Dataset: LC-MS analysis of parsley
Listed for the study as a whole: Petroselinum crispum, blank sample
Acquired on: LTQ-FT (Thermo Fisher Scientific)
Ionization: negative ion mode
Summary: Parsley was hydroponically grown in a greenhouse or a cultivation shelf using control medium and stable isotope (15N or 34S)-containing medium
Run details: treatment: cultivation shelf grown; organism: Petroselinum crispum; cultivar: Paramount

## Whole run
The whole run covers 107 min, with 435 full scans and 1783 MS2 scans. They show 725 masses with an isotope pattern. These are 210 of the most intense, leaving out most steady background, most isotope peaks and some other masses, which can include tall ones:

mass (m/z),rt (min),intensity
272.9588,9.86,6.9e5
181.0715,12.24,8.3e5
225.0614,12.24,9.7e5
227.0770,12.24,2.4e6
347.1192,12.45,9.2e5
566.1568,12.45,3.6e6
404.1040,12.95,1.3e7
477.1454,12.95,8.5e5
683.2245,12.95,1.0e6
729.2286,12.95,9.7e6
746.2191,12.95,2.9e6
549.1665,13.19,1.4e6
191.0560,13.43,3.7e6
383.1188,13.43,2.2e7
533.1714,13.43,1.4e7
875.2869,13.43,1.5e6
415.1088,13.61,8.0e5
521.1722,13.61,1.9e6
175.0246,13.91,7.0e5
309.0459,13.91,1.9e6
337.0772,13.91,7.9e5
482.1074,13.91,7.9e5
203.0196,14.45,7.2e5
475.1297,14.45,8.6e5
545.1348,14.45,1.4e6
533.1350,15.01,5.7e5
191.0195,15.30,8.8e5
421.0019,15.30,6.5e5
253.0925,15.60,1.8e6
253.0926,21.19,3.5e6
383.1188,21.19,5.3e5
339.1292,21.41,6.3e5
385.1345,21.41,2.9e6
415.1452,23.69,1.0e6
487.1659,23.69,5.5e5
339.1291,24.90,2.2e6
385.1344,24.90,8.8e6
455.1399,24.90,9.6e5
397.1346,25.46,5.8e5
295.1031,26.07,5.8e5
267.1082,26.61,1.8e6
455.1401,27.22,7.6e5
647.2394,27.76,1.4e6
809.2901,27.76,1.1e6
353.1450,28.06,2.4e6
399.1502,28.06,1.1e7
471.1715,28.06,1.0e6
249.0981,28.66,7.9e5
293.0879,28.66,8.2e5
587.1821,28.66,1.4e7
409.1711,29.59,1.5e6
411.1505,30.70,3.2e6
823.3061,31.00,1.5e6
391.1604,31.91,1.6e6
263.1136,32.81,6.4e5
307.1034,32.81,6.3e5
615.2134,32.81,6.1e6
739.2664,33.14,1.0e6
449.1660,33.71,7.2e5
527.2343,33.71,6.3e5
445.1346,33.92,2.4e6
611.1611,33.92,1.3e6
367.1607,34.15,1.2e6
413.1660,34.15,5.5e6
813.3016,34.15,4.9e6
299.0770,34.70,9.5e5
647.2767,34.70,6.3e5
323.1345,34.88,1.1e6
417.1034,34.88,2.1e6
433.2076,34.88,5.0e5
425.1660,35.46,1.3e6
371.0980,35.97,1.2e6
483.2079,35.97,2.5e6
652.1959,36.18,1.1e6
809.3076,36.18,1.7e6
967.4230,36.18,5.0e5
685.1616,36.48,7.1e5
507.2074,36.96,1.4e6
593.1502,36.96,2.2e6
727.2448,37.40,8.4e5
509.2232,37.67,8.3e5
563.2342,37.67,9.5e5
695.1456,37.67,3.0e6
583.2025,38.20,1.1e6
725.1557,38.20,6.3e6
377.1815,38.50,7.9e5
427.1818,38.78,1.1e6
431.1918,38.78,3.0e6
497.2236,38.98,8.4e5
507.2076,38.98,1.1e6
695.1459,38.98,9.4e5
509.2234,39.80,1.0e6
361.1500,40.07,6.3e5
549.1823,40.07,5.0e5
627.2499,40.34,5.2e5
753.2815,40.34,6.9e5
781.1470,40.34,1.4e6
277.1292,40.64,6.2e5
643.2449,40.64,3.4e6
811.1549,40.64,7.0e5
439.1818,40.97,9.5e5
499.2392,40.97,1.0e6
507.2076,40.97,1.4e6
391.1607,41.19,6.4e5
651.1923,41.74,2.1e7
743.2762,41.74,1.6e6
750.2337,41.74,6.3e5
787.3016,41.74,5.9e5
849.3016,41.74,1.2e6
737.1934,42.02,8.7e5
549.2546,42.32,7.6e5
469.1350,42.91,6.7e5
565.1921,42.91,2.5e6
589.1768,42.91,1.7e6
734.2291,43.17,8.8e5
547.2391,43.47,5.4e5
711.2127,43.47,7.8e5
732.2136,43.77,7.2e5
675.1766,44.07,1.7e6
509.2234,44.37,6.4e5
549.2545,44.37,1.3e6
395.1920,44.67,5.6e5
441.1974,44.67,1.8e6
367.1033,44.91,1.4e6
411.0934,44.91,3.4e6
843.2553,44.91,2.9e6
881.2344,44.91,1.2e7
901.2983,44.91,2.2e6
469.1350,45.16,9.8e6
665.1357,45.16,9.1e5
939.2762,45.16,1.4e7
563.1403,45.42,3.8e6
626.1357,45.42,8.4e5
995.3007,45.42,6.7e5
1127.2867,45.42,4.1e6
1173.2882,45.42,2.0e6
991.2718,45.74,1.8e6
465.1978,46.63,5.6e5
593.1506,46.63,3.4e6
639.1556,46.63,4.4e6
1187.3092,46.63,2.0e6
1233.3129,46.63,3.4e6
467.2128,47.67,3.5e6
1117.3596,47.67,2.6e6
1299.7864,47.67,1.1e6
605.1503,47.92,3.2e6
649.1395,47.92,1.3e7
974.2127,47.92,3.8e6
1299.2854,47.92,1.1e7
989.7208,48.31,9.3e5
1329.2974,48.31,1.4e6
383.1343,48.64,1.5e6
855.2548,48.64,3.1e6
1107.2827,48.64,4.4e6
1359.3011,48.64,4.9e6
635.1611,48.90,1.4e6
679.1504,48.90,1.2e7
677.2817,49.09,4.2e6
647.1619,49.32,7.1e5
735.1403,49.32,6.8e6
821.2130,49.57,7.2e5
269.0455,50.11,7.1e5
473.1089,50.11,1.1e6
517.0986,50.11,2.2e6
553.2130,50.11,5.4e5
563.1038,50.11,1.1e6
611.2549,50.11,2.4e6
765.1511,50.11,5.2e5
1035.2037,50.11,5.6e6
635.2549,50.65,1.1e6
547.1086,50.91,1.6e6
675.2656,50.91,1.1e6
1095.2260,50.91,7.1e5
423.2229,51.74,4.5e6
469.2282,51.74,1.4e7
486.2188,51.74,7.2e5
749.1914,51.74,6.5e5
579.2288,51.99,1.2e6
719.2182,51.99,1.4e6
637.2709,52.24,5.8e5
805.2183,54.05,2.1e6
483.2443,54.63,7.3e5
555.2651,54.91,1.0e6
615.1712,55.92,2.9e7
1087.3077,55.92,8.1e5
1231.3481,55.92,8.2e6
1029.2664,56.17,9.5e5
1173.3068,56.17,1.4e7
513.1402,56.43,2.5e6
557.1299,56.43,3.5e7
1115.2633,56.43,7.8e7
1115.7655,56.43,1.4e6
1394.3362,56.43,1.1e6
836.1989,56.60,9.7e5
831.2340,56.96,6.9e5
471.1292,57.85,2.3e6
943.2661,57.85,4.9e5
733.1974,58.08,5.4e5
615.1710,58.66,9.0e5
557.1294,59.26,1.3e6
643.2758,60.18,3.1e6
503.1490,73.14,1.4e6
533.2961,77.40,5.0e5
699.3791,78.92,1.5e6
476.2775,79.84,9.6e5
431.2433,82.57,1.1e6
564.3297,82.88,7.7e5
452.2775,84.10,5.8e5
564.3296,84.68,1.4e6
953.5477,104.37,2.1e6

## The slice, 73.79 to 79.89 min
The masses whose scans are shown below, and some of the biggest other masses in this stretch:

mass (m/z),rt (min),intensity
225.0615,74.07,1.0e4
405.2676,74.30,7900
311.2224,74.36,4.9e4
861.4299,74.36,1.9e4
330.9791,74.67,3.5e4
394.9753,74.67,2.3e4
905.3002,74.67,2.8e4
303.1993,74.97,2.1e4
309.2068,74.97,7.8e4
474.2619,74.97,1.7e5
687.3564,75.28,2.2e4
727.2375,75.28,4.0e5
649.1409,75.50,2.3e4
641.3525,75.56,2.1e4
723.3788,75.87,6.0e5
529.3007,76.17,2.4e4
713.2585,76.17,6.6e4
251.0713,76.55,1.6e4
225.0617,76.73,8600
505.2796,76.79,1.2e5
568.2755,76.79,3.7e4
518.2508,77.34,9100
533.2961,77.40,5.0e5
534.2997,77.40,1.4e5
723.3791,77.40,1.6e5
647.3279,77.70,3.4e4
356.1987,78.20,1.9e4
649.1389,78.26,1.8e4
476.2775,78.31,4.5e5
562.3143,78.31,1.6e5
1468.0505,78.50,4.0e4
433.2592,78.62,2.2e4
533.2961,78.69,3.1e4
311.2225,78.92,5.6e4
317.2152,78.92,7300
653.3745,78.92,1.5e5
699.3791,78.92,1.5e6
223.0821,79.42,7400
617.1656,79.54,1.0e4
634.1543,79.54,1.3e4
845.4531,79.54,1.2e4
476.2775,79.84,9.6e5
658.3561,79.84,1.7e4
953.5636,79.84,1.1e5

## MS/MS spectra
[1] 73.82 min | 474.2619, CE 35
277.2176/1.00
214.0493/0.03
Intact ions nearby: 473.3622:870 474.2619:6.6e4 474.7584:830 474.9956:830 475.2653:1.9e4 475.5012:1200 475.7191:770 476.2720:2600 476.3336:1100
[M-H]- of LPE 18:3, C23H42NO7P (rule-based lipid annotation).
Peaks: m/z 277.2176 C18H29O2- (loss of C5H12NO5P)

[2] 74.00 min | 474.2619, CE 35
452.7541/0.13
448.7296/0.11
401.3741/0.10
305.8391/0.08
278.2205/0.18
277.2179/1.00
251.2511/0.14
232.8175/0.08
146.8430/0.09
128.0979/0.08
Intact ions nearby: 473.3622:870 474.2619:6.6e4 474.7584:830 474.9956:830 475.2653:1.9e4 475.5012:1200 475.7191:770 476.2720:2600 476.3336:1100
Likely the lipid LPE 18:3 (C23H42NO7P, [M-H]-). (p = 0.74).
Peaks: m/z 277.2179 C18H29O2- (loss of C5H12NO5P)

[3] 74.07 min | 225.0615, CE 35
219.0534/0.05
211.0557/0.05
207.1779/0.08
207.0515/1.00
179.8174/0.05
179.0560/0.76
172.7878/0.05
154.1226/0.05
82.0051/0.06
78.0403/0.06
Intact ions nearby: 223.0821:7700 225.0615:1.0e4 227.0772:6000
Composition C7H13O8-; not identified further. (p = 0.99).
Peaks: m/z 179.0560 C6H11O6- (loss of CH2O2); m/z 207.0515 C7H11O7- (loss of H2O)

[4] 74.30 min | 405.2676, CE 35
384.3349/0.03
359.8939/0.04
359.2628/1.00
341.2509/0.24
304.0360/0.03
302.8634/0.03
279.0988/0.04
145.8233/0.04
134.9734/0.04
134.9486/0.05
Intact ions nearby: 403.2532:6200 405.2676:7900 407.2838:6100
Best ion formula, uncertain: C21H41O5S-. (p = 0.81).
Peaks: m/z 341.2509 C20H37O2S- (loss of CH2O2 + H2O); m/z 359.2628 C20H39O3S- (loss of CH2O2)

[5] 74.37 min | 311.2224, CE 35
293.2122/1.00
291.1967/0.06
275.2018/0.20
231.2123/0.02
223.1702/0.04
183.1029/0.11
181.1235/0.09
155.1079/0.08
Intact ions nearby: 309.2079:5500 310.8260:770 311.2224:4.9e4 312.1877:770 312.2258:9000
C18H31O4-; most likely C18H32O4 as [M-H]-. No structure assigned. (p = 0.98).
Peaks: m/z 155.1079 C9H15O2- (loss of C9H16O2); m/z 181.1235 C11H17O2- (loss of C7H14O2); m/z 183.1029 C10H15O3- (loss of C8H16O); m/z 275.2018 C18H27O2- (loss of 2 H2O); m/z 293.2122 C18H29O3- (loss of H2O)

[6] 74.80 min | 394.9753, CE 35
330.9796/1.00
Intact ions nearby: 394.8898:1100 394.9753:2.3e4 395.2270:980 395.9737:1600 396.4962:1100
Candidate ion formulas, none certain: C11H7O16-, score 0.10. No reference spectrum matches.

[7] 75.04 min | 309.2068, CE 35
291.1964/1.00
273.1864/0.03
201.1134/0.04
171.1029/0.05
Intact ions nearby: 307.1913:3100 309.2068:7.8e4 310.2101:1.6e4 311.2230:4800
C18H29O4-; most likely C18H30O4 as [M-H]-. No structure assigned. (p = 0.96).
Peaks: m/z 171.1029 C9H15O3- (loss of C9H14O); m/z 201.1134 C10H17O4- (loss of C8H12); m/z 291.1964 C18H27O3- (loss of H2O)

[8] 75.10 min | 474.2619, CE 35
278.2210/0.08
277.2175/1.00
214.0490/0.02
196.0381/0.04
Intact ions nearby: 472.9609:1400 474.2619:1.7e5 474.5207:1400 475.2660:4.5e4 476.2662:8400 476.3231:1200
[M-H]- of LPE 18:3, C23H42NO7P (rule-based lipid annotation). Double-bond position and branching are not determined.
Peaks: m/z 196.0381 C5H11NO5P-; m/z 277.2175 C18H29O2- (loss of C5H12NO5P)

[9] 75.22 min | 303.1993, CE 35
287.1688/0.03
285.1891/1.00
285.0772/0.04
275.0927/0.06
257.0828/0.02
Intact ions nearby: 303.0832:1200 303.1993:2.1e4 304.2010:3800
Neutral losses: H2O to 285.1891. Candidate ion formulas, none certain: C16H31O3S-, score 0.72. The first would be C16H32O3S as [M-H]-. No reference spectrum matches.

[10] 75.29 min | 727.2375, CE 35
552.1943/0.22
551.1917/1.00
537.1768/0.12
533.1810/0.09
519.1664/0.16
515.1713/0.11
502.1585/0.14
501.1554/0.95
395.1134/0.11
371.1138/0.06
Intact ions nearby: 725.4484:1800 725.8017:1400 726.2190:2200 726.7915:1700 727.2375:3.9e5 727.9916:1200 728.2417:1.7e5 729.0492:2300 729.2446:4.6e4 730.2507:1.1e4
Candidate ion formulas, none certain: C35H39N2O15-, score 0.10. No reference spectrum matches.

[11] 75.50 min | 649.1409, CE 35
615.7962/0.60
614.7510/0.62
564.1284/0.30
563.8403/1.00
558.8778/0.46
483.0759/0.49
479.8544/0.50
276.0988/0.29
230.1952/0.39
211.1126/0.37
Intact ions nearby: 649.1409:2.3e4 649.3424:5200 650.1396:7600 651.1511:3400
Best ion formula, uncertain: C29H29O17-. Some main peaks are unassigned, so the spectrum may be mixed.

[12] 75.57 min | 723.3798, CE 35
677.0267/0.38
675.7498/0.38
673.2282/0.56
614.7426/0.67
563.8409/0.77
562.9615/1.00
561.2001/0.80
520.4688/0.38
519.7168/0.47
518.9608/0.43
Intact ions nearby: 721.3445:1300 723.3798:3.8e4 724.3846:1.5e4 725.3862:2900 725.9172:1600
Best ion formula, uncertain: C34H59O16-. Some main peaks are unassigned, so the spectrum may be mixed.

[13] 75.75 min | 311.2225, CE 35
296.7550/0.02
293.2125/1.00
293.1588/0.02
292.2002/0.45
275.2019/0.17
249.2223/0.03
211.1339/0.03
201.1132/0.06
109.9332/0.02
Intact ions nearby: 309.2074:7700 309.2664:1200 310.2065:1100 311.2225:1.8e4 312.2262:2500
A weak lead: FA 18:2;O2, C18H32O4, [M-H]-. (p = 0.52).
Peaks: m/z 201.1132 C10H17O4- (loss of C8H14); m/z 275.2019 C18H27O2- (loss of 2 H2O); m/z 293.2125 C18H29O3- (loss of H2O)

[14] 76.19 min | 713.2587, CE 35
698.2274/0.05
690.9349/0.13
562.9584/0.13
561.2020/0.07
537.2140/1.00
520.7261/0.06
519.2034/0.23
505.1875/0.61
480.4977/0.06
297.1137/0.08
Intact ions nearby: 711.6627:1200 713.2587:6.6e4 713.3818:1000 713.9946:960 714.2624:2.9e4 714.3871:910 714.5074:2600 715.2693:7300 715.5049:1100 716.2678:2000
Best ion formula, uncertain: C40H41O12-. (p = 0.59).
Candidates for C40H42O12 [M-H]-, with the chance of each: 0.20 COc1cc(C=CC(=O)OCC(Cc2ccc(O)c(OC)c2)C(COC(=O)C=Cc2ccc(O)c(OC)c2)Cc2ccc(O)c(OC)c2)ccc1O; 0.05 COc1ccc(C=CC(=O)OCC(Cc2ccc(O)c(OC)c2)C(COC(=O)C=Cc2ccc(O)c(OC)c2)Cc2ccc(O)c(OC)c2)cc1O; 0.75 not listed
Peaks: m/z 297.1137 C18H17O4-; m/z 505.1875 C29H29O8-; m/z 519.2034 C30H31O8- (loss of C10H10O4); m/z 537.2140 C30H33O9- (loss of C10H8O3)

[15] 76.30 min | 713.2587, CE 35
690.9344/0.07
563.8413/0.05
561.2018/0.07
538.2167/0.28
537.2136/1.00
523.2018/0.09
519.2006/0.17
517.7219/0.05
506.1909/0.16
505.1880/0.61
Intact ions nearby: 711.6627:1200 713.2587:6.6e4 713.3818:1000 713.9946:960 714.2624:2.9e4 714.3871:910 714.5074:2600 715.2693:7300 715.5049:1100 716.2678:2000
C40H41O12-; most likely C40H42O12 as [M-H]-. No structure assigned. (p = 0.91).
Candidates for C40H42O12 [M-H]-, with the chance of each: 0.47 COc1cc(C=CC(=O)OCC(Cc2ccc(O)c(OC)c2)C(COC(=O)C=Cc2ccc(O)c(OC)c2)Cc2ccc(O)c(OC)c2)ccc1O; 0.04 COc1ccc(C=CC(=O)OCC(Cc2ccc(O)c(OC)c2)C(COC(=O)C=Cc2ccc(O)c(OC)c2)Cc2ccc(O)c(OC)c2)cc1O; 0.49 not listed
Peaks: m/z 505.1880 C29H29O8-; m/z 519.2006 C30H31O8- (loss of C10H10O4); m/z 537.2136 C30H33O9- (loss of C10H8O3)

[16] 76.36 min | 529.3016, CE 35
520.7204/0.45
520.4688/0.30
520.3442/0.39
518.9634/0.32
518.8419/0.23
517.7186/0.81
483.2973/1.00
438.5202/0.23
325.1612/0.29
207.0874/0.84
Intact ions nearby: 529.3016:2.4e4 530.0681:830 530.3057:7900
Best ion formula, uncertain: C27H45O10-. Some main peaks are unassigned, so the spectrum may be mixed.

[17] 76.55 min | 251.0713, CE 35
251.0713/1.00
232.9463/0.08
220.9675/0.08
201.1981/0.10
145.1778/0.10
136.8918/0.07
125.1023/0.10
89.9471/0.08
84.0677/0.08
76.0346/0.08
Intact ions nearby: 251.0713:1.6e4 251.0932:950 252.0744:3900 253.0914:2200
Best ion formula, uncertain: C16H11O3-.

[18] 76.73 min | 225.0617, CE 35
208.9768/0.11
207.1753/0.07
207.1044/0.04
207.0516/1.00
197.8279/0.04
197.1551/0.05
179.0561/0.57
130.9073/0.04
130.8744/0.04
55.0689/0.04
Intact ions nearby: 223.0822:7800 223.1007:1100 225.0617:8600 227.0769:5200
Composition C7H13O8-; not identified further. (p = 0.98).
Peaks: m/z 179.0561 C6H11O6- (loss of CH2O2); m/z 207.0516 C7H11O7- (loss of H2O)

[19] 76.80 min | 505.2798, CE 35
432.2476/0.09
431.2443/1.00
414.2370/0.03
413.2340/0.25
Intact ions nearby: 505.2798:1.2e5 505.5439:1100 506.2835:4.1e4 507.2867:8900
Composition C28H41O8-; not identified further. (p = 0.98).
Peaks: m/z 413.2340 C25H33O5- (loss of C3H8O3); m/z 431.2443 C25H35O6- (loss of C3H6O2)

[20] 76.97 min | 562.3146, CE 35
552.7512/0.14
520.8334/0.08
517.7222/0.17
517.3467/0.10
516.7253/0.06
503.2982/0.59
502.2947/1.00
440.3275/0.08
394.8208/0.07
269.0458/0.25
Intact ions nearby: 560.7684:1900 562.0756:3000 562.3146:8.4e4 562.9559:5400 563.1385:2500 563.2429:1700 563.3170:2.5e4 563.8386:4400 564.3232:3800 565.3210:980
Best ion formula, uncertain: C27H49NO9P-. (p = 0.54).
Peaks: m/z 269.0458 C15H9O5-; m/z 502.2947 C25H45NO7P- (loss of C2H4O2)

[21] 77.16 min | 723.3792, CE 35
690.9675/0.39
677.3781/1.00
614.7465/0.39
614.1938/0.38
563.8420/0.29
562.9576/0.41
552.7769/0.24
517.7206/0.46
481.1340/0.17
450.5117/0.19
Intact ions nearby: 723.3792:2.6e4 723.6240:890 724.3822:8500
Best ion formula, uncertain: C34H59O16-. Some main peaks are unassigned, so the spectrum may be mixed.

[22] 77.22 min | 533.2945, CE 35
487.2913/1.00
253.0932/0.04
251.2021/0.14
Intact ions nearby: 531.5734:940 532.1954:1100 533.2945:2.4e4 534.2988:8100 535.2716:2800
Composition C26H45O11-; not identified further. (p = 0.97).
Peaks: m/z 251.2021 C16H27O2-; m/z 253.0932 C9H17O8-; m/z 487.2913 C25H43O9- (loss of CH2O2)

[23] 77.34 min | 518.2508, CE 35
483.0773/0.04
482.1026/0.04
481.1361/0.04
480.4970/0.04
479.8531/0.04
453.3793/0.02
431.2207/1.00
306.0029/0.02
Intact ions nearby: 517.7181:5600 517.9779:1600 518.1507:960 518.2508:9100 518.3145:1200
Candidate ion formulas, none certain: C24H41NO9P-, score 0.09. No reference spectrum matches. The spectrum may be mixed.

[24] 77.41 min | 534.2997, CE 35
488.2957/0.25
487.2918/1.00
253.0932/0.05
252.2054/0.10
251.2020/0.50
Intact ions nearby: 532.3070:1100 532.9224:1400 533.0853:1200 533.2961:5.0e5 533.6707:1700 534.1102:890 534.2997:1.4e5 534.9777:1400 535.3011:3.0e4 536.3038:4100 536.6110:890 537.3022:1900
Composition C26H45O11-; not identified further. What was isolated is the M+1 isotope of that ion. (p = 0.95)

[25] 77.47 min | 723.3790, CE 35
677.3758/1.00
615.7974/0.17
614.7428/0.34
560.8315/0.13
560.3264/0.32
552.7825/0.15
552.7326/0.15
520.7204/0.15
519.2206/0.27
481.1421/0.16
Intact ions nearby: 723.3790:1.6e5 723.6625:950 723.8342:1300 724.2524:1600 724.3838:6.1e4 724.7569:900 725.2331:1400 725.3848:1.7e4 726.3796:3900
Best ion formula, uncertain: C34H59O16-. Some main peaks are unassigned, so the spectrum may be mixed.

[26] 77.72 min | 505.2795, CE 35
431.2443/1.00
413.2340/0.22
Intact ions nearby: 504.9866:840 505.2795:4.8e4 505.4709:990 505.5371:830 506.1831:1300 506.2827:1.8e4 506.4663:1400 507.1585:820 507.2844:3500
Composition C28H41O8-; not identified further. (p = 0.98).
Peaks: m/z 413.2340 C25H33O5- (loss of C3H8O3); m/z 431.2443 C25H35O6- (loss of C3H6O2)

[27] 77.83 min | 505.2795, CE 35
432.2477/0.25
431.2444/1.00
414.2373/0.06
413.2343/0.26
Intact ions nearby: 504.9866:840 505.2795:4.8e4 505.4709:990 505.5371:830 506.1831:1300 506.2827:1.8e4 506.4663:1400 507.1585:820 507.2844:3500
Best ion formula, uncertain: C28H41O8-. (p = 0.53).
Peaks: m/z 413.2343 C25H33O5- (loss of C3H8O3); m/z 431.2444 C25H35O6- (loss of C3H6O2)

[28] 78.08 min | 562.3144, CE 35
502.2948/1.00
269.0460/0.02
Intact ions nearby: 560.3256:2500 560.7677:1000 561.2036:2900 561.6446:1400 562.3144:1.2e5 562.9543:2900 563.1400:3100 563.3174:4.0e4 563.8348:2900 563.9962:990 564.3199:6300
Best ion formula, uncertain: C27H49NO9P-. This scan alone may not settle the call. (p = 0.77).
Peaks: m/z 502.2948 C25H45NO7P- (loss of C2H4O2)

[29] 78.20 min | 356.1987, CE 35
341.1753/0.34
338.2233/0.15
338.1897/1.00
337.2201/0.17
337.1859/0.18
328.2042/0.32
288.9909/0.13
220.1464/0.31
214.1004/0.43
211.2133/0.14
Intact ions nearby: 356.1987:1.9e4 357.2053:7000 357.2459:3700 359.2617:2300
Neutral losses: CO to 328.2042. Candidate ion formulas, none certain: C18H31NO4P-, score 0.33. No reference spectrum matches.

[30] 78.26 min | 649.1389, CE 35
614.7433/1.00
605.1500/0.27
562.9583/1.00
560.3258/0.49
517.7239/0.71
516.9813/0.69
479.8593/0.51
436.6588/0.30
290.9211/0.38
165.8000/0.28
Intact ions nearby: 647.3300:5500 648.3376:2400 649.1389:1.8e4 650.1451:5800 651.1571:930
Reads as inorganic or metal-containing ion. (p = 0.65)

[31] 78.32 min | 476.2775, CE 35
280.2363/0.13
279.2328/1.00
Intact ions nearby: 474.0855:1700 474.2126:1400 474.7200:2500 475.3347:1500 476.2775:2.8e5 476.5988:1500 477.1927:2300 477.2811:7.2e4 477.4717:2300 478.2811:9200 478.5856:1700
C23H43NO7P-; most likely C23H44NO7P as [M-H]-. No structure assigned. (p = 0.99). Class: Glycerophospholipids.
Peaks: m/z 279.2328 C18H31O2- (loss of C5H12NO5P)

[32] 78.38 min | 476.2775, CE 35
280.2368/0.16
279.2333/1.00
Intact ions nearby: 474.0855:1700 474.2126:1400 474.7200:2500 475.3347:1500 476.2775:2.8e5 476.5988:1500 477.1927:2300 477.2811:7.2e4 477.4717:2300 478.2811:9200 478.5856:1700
C23H43NO7P-; most likely C23H44NO7P as [M-H]-. No structure assigned. (p = 0.98). Class: Glycerophospholipids.
Peaks: m/z 279.2333 C18H31O2- (loss of C5H12NO5P)

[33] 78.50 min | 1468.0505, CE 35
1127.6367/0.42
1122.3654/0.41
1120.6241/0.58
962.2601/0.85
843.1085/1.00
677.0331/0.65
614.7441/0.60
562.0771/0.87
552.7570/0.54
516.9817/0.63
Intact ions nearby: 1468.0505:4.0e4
Best ion formula, uncertain: C79H153O19P2-. Some main peaks are unassigned, so the spectrum may be mixed.

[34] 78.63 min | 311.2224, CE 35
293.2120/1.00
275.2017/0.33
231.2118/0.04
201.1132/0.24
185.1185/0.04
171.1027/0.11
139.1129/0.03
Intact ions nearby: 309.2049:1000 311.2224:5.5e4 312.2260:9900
Level 3: related to FA 18:2;O, with +O (+15.9949 Da). Formula C18H32O4, [M-H]-. The scaffold is a hypothesis.
Peaks: m/z 139.1129 C9H15O- (loss of C9H16O3); m/z 171.1027 C9H15O3- (loss of C9H16O); m/z 185.1185 C10H17O3- (loss of C8H14O); m/z 201.1132 C10H17O4- (loss of C8H14); m/z 275.2017 C18H27O2- (loss of 2 H2O); m/z 293.2120 C18H29O3- (loss of H2O)

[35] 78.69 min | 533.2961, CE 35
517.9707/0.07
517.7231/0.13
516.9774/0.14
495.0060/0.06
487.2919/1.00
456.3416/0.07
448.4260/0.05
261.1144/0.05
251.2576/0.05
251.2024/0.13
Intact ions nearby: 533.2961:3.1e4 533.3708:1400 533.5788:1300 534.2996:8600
Best ion formula, uncertain: C26H45O11-. (p = 0.70).
Peaks: m/z 251.2024 C16H27O2-; m/z 261.1144 C15H17O4-; m/z 487.2919 C25H43O9- (loss of CH2O2)

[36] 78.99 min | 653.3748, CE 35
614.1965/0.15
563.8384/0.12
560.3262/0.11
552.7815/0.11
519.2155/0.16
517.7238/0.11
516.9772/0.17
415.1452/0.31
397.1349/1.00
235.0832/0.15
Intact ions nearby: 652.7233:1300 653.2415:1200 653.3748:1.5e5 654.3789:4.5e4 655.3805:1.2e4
Best ion formula, uncertain: C31H57O14-.
Peaks: m/z 235.0832 C9H15O7-; m/z 397.1349 C15H25O12-; m/z 415.1452 C15H27O13-

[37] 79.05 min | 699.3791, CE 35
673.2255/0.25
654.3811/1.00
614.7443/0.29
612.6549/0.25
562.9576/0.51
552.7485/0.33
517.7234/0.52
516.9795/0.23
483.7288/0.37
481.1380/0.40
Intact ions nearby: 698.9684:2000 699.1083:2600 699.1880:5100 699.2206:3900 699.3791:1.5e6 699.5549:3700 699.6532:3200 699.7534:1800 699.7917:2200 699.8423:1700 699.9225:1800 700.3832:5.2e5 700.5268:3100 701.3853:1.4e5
Best ion formula, uncertain: C32H59O16-. This ion alone may not settle the call. Some main peaks are unassigned, so the spectrum may be mixed.

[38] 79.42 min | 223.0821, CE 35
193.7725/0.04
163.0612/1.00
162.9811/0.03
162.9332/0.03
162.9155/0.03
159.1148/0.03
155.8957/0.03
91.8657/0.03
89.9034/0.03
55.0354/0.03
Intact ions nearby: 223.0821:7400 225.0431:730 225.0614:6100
Best ion formula, uncertain: C8H15O7-. (p = 0.77).
Peaks: m/z 163.0612 C6H11O5- (loss of C2H4O2)

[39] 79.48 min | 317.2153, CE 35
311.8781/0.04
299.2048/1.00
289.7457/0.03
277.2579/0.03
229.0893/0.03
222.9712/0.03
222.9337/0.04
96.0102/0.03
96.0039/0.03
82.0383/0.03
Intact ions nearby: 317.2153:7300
Best ion formula, uncertain: C17H33O3S-. (p = 0.63).
Peaks: m/z 299.2048 C17H31O2S- (loss of H2O)

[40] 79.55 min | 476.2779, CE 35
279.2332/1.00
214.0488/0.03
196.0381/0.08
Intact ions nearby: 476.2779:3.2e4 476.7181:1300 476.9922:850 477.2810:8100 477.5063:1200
C23H43NO7P-; most likely C23H44NO7P as [M-H]-. No structure assigned. (p = 1.00). Class: Glycerophospholipids.
Peaks: m/z 196.0381 C5H11NO5P-; m/z 279.2332 C18H31O2- (loss of C5H12NO5P)

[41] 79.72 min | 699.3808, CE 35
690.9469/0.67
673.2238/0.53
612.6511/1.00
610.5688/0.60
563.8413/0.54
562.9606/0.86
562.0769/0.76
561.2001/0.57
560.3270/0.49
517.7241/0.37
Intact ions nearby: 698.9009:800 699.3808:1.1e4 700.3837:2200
Best ion formula, uncertain: C32H59O16-. Some main peaks are unassigned, so the spectrum may be mixed.

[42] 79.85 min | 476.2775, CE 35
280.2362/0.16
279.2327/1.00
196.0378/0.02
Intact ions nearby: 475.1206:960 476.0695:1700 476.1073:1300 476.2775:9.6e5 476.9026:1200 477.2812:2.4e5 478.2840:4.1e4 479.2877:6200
C23H43NO7P-; most likely C23H44NO7P as [M-H]-. No structure assigned. (p = 0.99). Class: Glycerophospholipids.
Peaks: m/z 279.2327 C18H31O2- (loss of C5H12NO5P)

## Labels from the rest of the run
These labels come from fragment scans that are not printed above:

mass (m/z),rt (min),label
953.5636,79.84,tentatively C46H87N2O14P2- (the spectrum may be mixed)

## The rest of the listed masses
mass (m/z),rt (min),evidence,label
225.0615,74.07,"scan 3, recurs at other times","C7H13O8- (perhaps background, or a peak's tail)"
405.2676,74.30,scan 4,tentatively C21H41O5S-
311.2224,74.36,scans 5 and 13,"tentatively FA 18:2;O2, C18H32O4 [M-H]-"
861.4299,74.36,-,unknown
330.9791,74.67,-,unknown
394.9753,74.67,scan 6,unknown
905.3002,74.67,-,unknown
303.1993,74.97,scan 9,unknown
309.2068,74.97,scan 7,probably C18H30O4 [M-H]-
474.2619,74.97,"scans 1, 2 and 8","LPE 18:3, C23H42NO7P [M-H]-"
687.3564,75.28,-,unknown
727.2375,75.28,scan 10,unknown
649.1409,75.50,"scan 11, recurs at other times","tentatively C29H29O17- (the spectrum may be mixed) (perhaps background, or a peak's tail)"
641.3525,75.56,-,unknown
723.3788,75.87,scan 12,tentatively C34H59O16- (the spectrum may be mixed)
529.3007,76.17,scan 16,tentatively C27H45O10- (the spectrum may be mixed)
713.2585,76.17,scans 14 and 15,probably C40H42O12 [M-H]-
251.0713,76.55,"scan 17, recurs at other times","tentatively C16H11O3- (perhaps background, or a peak's tail)"
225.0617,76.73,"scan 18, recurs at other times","C7H13O8- (perhaps background, or a peak's tail)"
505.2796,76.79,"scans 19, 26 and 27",C28H41O8-
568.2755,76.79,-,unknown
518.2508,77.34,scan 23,unknown
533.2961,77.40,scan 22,C26H45O11-
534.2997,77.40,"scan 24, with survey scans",probably an isotope peak of 533.2961
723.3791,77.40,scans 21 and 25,tentatively C34H59O16- (the spectrum may be mixed)
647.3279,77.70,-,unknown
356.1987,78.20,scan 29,unknown
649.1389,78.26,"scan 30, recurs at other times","probably an inorganic or metal-containing ion (perhaps background, or a peak's tail)"
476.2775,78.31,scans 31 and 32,probably C23H44NO7P [M-H]-
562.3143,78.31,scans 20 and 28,tentatively C27H49NO9P-
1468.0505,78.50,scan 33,tentatively C79H153O19P2- (the spectrum may be mixed)
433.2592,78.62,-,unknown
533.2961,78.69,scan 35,tentatively C26H45O11-
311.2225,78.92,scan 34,probably C18H32O4 [M-H]-
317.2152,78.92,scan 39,tentatively C17H33O3S-
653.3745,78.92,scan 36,tentatively C31H57O14-
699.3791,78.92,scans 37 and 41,tentatively C32H59O16- (the spectrum may be mixed)
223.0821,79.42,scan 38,tentatively C8H15O7-
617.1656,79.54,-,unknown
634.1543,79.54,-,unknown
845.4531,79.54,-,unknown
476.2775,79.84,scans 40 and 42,probably C23H44NO7P [M-H]-
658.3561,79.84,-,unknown